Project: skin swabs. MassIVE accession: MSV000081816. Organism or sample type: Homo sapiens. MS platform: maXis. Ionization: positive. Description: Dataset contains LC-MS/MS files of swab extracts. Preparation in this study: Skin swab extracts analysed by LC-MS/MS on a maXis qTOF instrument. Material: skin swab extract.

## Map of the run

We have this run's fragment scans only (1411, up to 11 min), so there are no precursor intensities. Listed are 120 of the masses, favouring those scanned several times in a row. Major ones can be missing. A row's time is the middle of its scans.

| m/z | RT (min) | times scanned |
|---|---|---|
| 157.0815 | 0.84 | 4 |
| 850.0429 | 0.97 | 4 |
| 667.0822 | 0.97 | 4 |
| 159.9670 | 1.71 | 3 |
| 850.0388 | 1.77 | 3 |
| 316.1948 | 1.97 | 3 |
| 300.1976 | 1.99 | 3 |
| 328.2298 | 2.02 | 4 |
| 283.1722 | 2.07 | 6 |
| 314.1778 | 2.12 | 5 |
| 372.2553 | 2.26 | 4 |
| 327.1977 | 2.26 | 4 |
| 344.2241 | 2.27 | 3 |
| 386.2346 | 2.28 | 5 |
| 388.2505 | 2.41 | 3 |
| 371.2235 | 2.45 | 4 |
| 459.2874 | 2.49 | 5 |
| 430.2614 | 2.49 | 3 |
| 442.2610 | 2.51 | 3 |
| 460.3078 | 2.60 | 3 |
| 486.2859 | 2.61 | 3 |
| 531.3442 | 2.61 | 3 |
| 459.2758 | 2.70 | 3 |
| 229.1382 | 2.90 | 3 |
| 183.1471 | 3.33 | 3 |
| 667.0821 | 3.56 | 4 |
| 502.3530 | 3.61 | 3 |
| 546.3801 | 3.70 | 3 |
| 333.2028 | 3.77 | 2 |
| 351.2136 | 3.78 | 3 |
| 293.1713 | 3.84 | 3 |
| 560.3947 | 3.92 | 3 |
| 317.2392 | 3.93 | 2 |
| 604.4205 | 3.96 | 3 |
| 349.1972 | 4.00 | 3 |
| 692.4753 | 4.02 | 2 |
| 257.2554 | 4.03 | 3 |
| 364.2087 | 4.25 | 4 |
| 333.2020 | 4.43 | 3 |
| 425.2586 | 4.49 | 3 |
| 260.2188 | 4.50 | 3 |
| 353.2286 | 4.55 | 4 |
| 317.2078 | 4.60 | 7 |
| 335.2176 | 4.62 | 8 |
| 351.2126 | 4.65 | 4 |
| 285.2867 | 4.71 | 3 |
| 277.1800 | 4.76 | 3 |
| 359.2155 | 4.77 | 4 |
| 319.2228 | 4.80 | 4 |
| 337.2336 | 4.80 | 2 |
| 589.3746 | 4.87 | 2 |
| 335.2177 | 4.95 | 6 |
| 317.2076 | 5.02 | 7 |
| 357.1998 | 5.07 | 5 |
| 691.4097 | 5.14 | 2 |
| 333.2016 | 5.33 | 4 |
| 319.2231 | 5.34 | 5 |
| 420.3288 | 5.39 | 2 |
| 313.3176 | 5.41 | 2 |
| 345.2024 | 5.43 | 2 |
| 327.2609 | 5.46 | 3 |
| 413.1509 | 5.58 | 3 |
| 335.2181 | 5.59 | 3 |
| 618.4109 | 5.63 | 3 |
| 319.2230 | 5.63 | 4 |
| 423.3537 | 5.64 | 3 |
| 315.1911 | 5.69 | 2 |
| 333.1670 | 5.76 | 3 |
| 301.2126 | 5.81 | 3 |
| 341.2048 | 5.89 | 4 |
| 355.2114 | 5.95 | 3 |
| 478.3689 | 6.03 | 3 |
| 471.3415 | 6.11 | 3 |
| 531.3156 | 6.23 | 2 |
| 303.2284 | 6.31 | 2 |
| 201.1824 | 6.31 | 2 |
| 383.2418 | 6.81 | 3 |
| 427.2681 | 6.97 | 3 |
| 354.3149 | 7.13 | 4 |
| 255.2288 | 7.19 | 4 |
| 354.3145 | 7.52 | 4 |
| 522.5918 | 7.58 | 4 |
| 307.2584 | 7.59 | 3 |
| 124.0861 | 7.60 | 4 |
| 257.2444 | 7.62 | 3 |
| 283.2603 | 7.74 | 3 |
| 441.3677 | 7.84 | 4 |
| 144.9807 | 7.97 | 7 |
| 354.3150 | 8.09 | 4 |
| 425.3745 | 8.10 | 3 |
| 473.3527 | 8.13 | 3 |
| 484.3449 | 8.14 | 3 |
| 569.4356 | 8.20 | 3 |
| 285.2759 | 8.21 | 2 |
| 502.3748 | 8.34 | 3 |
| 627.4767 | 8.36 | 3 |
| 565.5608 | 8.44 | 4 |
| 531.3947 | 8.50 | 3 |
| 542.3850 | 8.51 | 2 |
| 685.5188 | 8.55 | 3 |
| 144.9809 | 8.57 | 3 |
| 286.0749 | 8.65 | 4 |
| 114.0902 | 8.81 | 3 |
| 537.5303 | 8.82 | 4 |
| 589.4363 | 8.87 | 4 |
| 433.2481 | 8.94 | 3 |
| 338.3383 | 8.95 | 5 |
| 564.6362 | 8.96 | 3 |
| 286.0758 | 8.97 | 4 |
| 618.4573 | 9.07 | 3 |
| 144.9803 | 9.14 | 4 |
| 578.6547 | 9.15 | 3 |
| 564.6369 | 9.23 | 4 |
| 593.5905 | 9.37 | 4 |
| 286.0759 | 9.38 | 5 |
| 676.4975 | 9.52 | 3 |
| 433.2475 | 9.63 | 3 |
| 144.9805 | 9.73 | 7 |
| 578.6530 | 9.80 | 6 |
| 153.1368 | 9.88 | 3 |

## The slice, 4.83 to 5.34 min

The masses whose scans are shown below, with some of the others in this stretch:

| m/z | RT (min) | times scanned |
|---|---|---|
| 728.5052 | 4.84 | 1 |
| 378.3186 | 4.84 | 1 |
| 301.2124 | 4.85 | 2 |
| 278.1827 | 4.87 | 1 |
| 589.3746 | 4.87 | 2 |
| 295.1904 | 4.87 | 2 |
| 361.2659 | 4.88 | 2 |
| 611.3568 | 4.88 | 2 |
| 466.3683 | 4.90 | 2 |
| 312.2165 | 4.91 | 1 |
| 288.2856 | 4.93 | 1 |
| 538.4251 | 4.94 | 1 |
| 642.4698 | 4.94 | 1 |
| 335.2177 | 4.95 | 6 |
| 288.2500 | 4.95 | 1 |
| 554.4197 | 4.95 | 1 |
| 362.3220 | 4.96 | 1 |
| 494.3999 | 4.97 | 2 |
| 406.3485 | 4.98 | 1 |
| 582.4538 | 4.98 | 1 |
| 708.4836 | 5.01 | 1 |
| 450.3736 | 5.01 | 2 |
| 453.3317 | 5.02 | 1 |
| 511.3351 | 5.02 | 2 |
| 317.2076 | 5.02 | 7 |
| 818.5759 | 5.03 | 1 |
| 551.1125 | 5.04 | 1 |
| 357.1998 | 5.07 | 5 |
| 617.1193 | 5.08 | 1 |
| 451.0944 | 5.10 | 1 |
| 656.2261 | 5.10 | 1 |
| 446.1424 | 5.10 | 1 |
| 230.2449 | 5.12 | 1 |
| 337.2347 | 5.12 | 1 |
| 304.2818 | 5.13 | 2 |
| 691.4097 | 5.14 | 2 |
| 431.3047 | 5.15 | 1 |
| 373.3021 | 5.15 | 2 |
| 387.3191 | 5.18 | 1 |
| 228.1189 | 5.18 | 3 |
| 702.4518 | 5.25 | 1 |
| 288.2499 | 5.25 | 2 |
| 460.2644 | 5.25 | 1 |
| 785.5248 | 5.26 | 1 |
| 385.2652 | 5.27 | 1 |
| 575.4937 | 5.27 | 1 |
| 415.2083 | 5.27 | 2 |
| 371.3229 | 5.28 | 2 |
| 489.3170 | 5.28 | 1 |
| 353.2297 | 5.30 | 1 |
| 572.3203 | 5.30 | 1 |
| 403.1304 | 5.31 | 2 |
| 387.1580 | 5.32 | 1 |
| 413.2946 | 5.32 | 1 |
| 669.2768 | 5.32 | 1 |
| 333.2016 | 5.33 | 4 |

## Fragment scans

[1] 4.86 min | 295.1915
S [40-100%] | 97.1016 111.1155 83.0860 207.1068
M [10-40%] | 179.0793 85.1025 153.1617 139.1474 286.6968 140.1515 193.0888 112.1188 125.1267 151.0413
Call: Ion formula probably C17H27O4+. Another ion of the same compound would help confirm this. Some main peaks are unassigned, so the spectrum may be mixed.

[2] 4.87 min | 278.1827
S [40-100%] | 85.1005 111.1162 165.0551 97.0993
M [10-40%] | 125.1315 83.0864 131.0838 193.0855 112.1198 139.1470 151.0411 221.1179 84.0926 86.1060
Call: Ion formula probably C17H25O3+. The selected precursor is its M+1 isotope peak. Confidence 0.87.

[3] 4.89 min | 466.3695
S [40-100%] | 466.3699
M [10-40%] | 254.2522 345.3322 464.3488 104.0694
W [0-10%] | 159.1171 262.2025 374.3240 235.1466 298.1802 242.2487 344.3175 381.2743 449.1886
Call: Low-mass fragments fit 104.0694 C4H10NO2+.

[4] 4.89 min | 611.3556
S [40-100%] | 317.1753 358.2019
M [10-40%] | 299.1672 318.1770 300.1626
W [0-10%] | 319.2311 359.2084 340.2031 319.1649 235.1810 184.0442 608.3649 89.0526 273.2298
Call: Ion formula probably C28H60NaO8S2+. Another ion of the same compound would help confirm this. Confidence 0.82.
Peaks: 319.2311 = C17H35O3S+ | 359.2084 = C17H36NaO2S2+

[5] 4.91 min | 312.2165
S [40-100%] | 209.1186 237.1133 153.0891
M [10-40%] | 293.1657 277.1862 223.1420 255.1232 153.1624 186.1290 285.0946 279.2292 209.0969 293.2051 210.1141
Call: Ion formula probably C17H30NO4+. Another ion of the same compound would help confirm this.

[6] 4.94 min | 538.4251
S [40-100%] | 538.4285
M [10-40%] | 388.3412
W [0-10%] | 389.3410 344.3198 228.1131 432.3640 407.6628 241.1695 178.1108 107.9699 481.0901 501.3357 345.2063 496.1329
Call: Ion formula probably C28H60NO8+. A better scan would help confirm this.

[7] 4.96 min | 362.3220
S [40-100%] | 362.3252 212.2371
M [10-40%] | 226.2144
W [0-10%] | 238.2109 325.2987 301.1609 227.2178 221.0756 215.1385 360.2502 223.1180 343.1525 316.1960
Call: [M+H]+ of C20H43NO4; a weak lead is 2-[2-[2-[2-(dodecylamino)ethoxy]ethoxy]ethoxy]ethanol, CCCCCCCCCCCCNCCOCCOCCOCCO or something close to it. A better scan would help confirm this. Confidence 0.62.
Peaks: 212.2371 = C14H30N+ | 362.3252 = C20H44NO4+ precursor

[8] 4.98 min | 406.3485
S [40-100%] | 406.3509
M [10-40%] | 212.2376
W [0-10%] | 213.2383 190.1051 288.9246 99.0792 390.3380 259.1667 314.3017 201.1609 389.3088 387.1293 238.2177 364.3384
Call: Ion C22H48NO5+, likely [M+H]+ of C22H47NO5; structure open. A better scan would help confirm this. Confidence 0.77.
Chance of each structure for C22H47NO5 [M+H]+: 0.17 CCCCCCCCCCCCNCCOCCOCCOCCOCCO (in silico) | 0.83 not listed
Peaks: 99.0792 = C6H11O+ | 190.1051 = C8H16NO4+ | 212.2376 = C14H30N+ | 314.3017 = C19H40NO2+ loss of C3H8O3 | 406.3509 = C22H48NO5+ precursor

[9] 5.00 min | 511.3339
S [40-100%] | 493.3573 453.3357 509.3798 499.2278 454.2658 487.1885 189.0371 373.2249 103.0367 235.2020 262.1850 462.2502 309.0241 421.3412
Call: Ion formula probably C30H48NaO5+. Another ion of the same compound would help confirm this.

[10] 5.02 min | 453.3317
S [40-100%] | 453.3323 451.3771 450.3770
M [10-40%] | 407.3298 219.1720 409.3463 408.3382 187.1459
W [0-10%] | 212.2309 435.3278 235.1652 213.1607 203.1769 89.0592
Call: Ion formula C30H45O3+; adduct and structure open. A better scan would help confirm this.

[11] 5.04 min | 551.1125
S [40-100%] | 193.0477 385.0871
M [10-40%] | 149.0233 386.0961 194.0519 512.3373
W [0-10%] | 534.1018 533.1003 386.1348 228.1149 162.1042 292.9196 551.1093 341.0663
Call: Ion C28H23O12+, likely [M+H]+ of C28H22O12; structure open. Confidence 0.72.
Chance of each structure for C28H22O12 [M+H]+: 0.43 O=C(O)c1ccc(C(=O)OCCOC(=O)c2ccc(C(=O)OCCOC(=O)c3ccc(C(=O)O)cc3)cc2)cc1 | 0.57 not listed
Peaks: 149.0233 = C8H5O3+ | 193.0477 = C10H9O4+ | 341.0663 = C18H13O7+

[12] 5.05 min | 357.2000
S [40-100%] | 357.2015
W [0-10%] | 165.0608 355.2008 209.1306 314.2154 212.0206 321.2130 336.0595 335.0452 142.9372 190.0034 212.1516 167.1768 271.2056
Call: Ion formula C20H30NaO4+; adduct and structure open. Another ion of the same compound would help confirm this.

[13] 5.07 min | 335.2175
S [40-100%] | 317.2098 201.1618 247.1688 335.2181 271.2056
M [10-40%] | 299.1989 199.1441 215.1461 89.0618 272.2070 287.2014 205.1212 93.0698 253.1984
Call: Ion C20H31O4+, likely [M+H]+ of C20H30O4; structure open. A better scan would help confirm this. Confidence 0.70.
Peaks: 93.0698 = C7H9+ | 201.1618 = C15H21+ | 205.1212 = C13H17O2+ | 247.1688 = C16H23O2+ loss of C4H8O2 | 271.2056 = C19H27O+ loss of CH2O2 + H2O | 287.2014 = C19H27O2+ loss of CH4O2 | 299.1989 = C20H27O2+ loss of 2 H2O | 317.2098 = C20H29O3+ loss of H2O | 335.2181 = C20H31O4+ precursor

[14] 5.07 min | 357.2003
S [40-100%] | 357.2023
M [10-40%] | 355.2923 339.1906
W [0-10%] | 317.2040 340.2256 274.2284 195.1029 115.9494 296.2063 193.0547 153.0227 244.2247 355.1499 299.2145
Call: Ion formula probably C20H30NaO4+. A better scan would help confirm this.

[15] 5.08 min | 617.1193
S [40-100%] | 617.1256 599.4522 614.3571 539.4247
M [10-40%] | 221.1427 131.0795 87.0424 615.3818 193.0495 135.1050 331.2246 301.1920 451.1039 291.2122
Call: Ion formula probably C30H26NaO13+. Another ion of the same compound would help confirm this. Some main peaks are unassigned, so the spectrum may be mixed.

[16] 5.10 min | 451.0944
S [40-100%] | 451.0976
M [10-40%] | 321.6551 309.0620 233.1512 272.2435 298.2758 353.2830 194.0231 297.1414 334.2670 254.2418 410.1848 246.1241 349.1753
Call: Ion formula probably C22H20NaO9+. Another ion of the same compound would help confirm this. Some main peaks are unassigned, so the spectrum may be mixed.

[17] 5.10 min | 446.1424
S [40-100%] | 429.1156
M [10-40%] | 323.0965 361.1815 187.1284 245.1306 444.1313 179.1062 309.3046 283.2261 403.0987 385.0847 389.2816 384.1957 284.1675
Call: Ion formula probably C22H24NO9+. A better scan would help confirm this. Confidence 0.88.
Peaks: 179.1062 = C11H15O2+ | 245.1306 = C19H17+ | 403.0987 = C20H19O9+ loss of C2H5N | 429.1156 = C22H21O9+ loss of NH3

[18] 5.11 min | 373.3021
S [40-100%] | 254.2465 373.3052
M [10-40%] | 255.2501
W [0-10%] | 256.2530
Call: Likely CCCCCCCCCCCCCC(=O)NCCN(CCO)CC(=O)O or a close isomer (C20H40N2O4, [M+H]+). Confidence 0.81.
Peaks: 254.2465 = C16H32NO+ | 373.3052 = C20H41N2O4+ precursor

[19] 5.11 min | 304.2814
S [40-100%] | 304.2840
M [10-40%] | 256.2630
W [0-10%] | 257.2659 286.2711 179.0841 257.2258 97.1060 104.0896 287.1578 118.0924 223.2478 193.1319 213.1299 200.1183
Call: Precursor loses H2O to 286.2711. Candidate ion formulas, none certain: C17H38NO3+, score 0.15.

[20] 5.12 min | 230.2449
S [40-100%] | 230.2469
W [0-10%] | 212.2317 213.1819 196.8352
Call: Ion formula C14H32NO+; adduct and structure open. A better scan would help confirm this.

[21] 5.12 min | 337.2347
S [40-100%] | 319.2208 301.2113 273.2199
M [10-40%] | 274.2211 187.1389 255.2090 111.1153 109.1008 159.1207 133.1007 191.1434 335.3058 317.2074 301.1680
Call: Ion formula probably C20H33O4+.

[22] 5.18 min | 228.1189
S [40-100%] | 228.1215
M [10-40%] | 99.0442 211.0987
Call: Ion formula probably C9H19NNaO4+. Another ion of the same compound would help confirm this. Confidence 0.73.
Peaks: 99.0442 = C5H7O2+ | 228.1215 = C9H19NNaO4+ precursor

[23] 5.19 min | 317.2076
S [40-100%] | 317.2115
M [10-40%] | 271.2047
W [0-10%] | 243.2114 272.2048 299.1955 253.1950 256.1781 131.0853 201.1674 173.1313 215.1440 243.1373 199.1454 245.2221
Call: Ion C20H29O3+, likely [M+H]+ of C20H28O3; structure open. A better scan would help confirm this. Confidence 0.73.
Peaks: 131.0853 = C10H11+ | 173.1313 = C13H17+ | 215.1440 = C15H19O+ | 243.1373 = C16H19O2+ loss of C4H10O | 243.2114 = C18H27+ loss of C2H2O3 | 253.1950 = C19H25+ loss of CH2O2 + H2O | 271.2047 = C19H27O+ loss of CH2O2 | 317.2115 = C20H29O3+ precursor

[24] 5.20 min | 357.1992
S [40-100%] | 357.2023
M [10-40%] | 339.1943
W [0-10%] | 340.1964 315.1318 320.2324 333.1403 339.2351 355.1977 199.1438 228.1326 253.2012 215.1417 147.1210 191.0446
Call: Ion C20H30NaO4+, likely [M+Na]+ of C20H30O4; structure open. A better scan would help confirm this. Confidence 0.70.
Peaks: 339.1943 = C20H28NaO3+ loss of H2O

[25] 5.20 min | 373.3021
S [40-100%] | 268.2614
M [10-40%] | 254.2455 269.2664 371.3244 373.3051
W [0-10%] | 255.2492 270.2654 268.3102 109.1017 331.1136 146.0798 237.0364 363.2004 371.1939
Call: Ion formula probably C20H41N2O4+. A better scan would help confirm this. Confidence 0.68.
Chance of each structure for C20H40N2O4 [M+H]+: 0.44 CCCCCCCCCCCCCC(=O)NCCN(CCO)CC(=O)O | 0.56 not listed
Peaks: 254.2455 = C16H32NO+ | 268.2614 = C17H34NO+ | 373.3051 = C20H41N2O4+ precursor

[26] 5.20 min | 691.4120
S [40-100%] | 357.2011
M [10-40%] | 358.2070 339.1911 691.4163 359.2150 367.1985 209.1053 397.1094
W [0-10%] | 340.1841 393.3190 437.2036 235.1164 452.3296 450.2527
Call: Elutes with scan 24, and together they fit one molecule, C20H30O4, as [M+Na]+ there and [2M+Na]+ here. The ion is then C40H60NaO8+.
Peaks: 235.1164 = C10H19O6+ | 357.2011 = C20H30NaO4+ | 359.2150 = C20H32NaO4+ | 367.1985 = C25H28NaO+ | 691.4163 = C40H60NaO8+ precursor

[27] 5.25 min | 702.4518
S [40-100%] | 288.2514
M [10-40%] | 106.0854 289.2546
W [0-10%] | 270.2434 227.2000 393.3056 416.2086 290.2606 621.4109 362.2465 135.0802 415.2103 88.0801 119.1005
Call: Low-mass fragments fit 106.0854 C4H12NO2+. Candidate ion formulas, none certain: C47H60NO4+, score 0.15.

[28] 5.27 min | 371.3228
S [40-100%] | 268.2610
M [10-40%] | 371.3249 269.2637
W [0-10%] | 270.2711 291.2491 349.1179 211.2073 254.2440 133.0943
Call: Ion formula probably C21H43N2O3+. Confidence 0.73.
Peaks: 268.2610 = C17H34NO+ | 371.3249 = C21H43N2O3+ precursor

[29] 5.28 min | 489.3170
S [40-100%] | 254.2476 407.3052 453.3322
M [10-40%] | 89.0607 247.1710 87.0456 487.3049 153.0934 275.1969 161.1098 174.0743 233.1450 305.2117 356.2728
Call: Ion formula probably C29H45O6+. A better scan would help confirm this. Some main peaks are unassigned, so the spectrum may be mixed.

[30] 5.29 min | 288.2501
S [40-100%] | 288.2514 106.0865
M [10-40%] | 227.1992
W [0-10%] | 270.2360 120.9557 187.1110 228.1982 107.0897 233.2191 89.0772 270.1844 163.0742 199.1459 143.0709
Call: Likely Lauryl diethanolamide, CCCCCCCCCCCC(=O)N(CCO)CCO or a close isomer (C16H33NO3, [M+H]+). A better scan would help confirm this. Confidence 0.87.
Chance of each structure for C16H33NO3 [M+H]+: 0.36 Lauryl diethanolamide, CCCCCCCCCCCC(=O)N(CCO)CCO | 0.64 not listed
Peaks: 106.0865 = C4H12NO2+ | 143.0709 = C7H11O3+ | 227.1992 = C14H27O2+ loss of C2H7NO | 228.1982 = C13H26NO2+ loss of C3H8O | 288.2514 = C16H34NO3+ precursor

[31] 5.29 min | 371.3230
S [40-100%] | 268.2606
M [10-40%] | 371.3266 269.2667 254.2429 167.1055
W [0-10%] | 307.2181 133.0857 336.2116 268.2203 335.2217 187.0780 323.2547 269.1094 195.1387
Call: Ion formula probably C21H43N2O3+. A better scan would help confirm this. Confidence 0.72.
Peaks: 167.1055 = C10H15O2+ | 268.2606 = C17H34NO+ | 371.3266 = C21H43N2O3+ precursor

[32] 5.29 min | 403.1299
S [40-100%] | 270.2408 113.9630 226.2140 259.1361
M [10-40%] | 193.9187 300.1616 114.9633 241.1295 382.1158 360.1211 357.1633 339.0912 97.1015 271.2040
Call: Precursor loses HNCO to 360.1211. Low-mass fragments fit 97.1015 C7H13+.

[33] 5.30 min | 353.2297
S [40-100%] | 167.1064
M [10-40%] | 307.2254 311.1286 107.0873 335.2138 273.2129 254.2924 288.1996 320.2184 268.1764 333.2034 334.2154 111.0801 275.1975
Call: Ion formula probably C20H33O5+. A better scan would help confirm this. Confidence 0.79.
Peaks: 107.0873 = C8H11+ | 111.0801 = C7H11O+ | 167.1064 = C10H15O2+ | 275.1975 = C18H27O2+ loss of C2H6O3 | 307.2254 = C19H31O3+ loss of CH2O2

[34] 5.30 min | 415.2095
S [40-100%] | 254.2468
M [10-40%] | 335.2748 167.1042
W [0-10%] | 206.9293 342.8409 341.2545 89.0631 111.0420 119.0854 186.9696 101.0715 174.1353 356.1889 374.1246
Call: Ion formula probably C24H31O6+. A better scan would help confirm this. Some main peaks are unassigned, so the spectrum may be mixed.

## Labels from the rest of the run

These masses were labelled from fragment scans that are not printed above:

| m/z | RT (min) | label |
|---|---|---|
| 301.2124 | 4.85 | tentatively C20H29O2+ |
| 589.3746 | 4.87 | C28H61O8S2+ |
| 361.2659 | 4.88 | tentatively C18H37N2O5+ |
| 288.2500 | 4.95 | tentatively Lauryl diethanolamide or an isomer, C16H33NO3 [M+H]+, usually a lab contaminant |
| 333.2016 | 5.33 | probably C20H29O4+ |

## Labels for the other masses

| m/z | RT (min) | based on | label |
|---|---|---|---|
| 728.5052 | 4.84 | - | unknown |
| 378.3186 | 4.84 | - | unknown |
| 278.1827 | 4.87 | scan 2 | perhaps an isotope peak of C17H25O3+ |
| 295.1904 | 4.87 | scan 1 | tentatively C17H27O4+ (the spectrum may be mixed) |
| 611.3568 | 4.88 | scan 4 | tentatively C28H60NaO8S2+ |
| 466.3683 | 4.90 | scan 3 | unknown |
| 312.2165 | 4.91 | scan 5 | tentatively C17H30NO4+ |
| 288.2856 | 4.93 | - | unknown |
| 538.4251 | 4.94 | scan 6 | tentatively C28H60NO8+, in a PEG-type series, so probably a contaminant |
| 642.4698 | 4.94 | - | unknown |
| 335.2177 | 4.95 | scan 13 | probably C20H30O4 [M+H]+ |
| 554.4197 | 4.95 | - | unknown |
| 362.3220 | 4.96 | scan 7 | tentatively 2-[2-[2-[2-(dodecylamino)ethoxy]ethoxy]ethoxy]ethanol or an isomer, C20H43NO4 [M+H]+, usually a lab contaminant |
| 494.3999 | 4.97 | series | probably a PEG-type polymer or detergent, one of a series 44.026 Da apart in neutral mass |
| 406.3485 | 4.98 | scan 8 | probably C22H47NO5 [M+H]+, in a PEG-type series, so probably a contaminant |
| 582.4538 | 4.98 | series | probably a PEG-type polymer or detergent, one of a series 44.026 Da apart in neutral mass |
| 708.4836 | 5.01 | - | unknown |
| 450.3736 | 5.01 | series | probably a PEG-type polymer or detergent, one of a series 44.026 Da apart in neutral mass |
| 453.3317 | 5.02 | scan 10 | probably C30H45O3+ |
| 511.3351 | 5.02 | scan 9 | tentatively C30H48NaO5+ |
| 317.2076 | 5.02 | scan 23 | probably C20H28O3 [M+H]+ |
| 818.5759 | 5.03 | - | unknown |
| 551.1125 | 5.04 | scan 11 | probably C28H22O12 [M+H]+ |
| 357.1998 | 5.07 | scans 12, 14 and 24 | probably C20H30O4 [M+Na]+ |
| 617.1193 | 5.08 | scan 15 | tentatively C30H26NaO13+ (the spectrum may be mixed) |
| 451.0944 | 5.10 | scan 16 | tentatively C22H20NaO9+ (the spectrum may be mixed) |
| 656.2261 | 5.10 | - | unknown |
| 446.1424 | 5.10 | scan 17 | tentatively C22H24NO9+ |
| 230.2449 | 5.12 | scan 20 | probably C14H32NO+ |
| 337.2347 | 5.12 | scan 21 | tentatively C20H33O4+ |
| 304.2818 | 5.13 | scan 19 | unknown |
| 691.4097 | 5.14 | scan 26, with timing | probably [2M+Na]+ of the molecule that gives 357.1998 (C20H30O4) |
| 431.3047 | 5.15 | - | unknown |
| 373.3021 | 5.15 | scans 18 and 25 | likely CCCCCCCCCCCCCC(=O)NCCN(CCO)CC(=O)O or an isomer, C20H40N2O4 [M+H]+, usually a lab contaminant |
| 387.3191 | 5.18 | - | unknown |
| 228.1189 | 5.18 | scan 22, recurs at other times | tentatively C9H19NNaO4+ (perhaps background, or a peak's tail) |
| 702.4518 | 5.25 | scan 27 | unknown |
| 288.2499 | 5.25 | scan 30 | likely Lauryl diethanolamide or an isomer, C16H33NO3 [M+H]+, usually a lab contaminant |
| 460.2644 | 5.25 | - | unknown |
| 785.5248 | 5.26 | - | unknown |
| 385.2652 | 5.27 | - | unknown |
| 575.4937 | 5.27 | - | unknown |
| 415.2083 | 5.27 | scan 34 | tentatively C24H31O6+ (the spectrum may be mixed) |
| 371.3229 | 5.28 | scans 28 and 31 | tentatively C21H43N2O3+ |
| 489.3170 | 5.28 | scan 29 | tentatively C29H45O6+ (the spectrum may be mixed) |
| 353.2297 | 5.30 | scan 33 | tentatively C20H33O5+ |
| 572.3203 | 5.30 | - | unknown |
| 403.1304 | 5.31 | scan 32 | unknown |
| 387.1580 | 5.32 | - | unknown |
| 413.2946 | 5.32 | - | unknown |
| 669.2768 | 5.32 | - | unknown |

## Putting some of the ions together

- At 5.07 min, 2 masses probably come from one molecule, C20H30O4: 357.1998 [M+Na]+ and 691.4097 [2M+Na]+.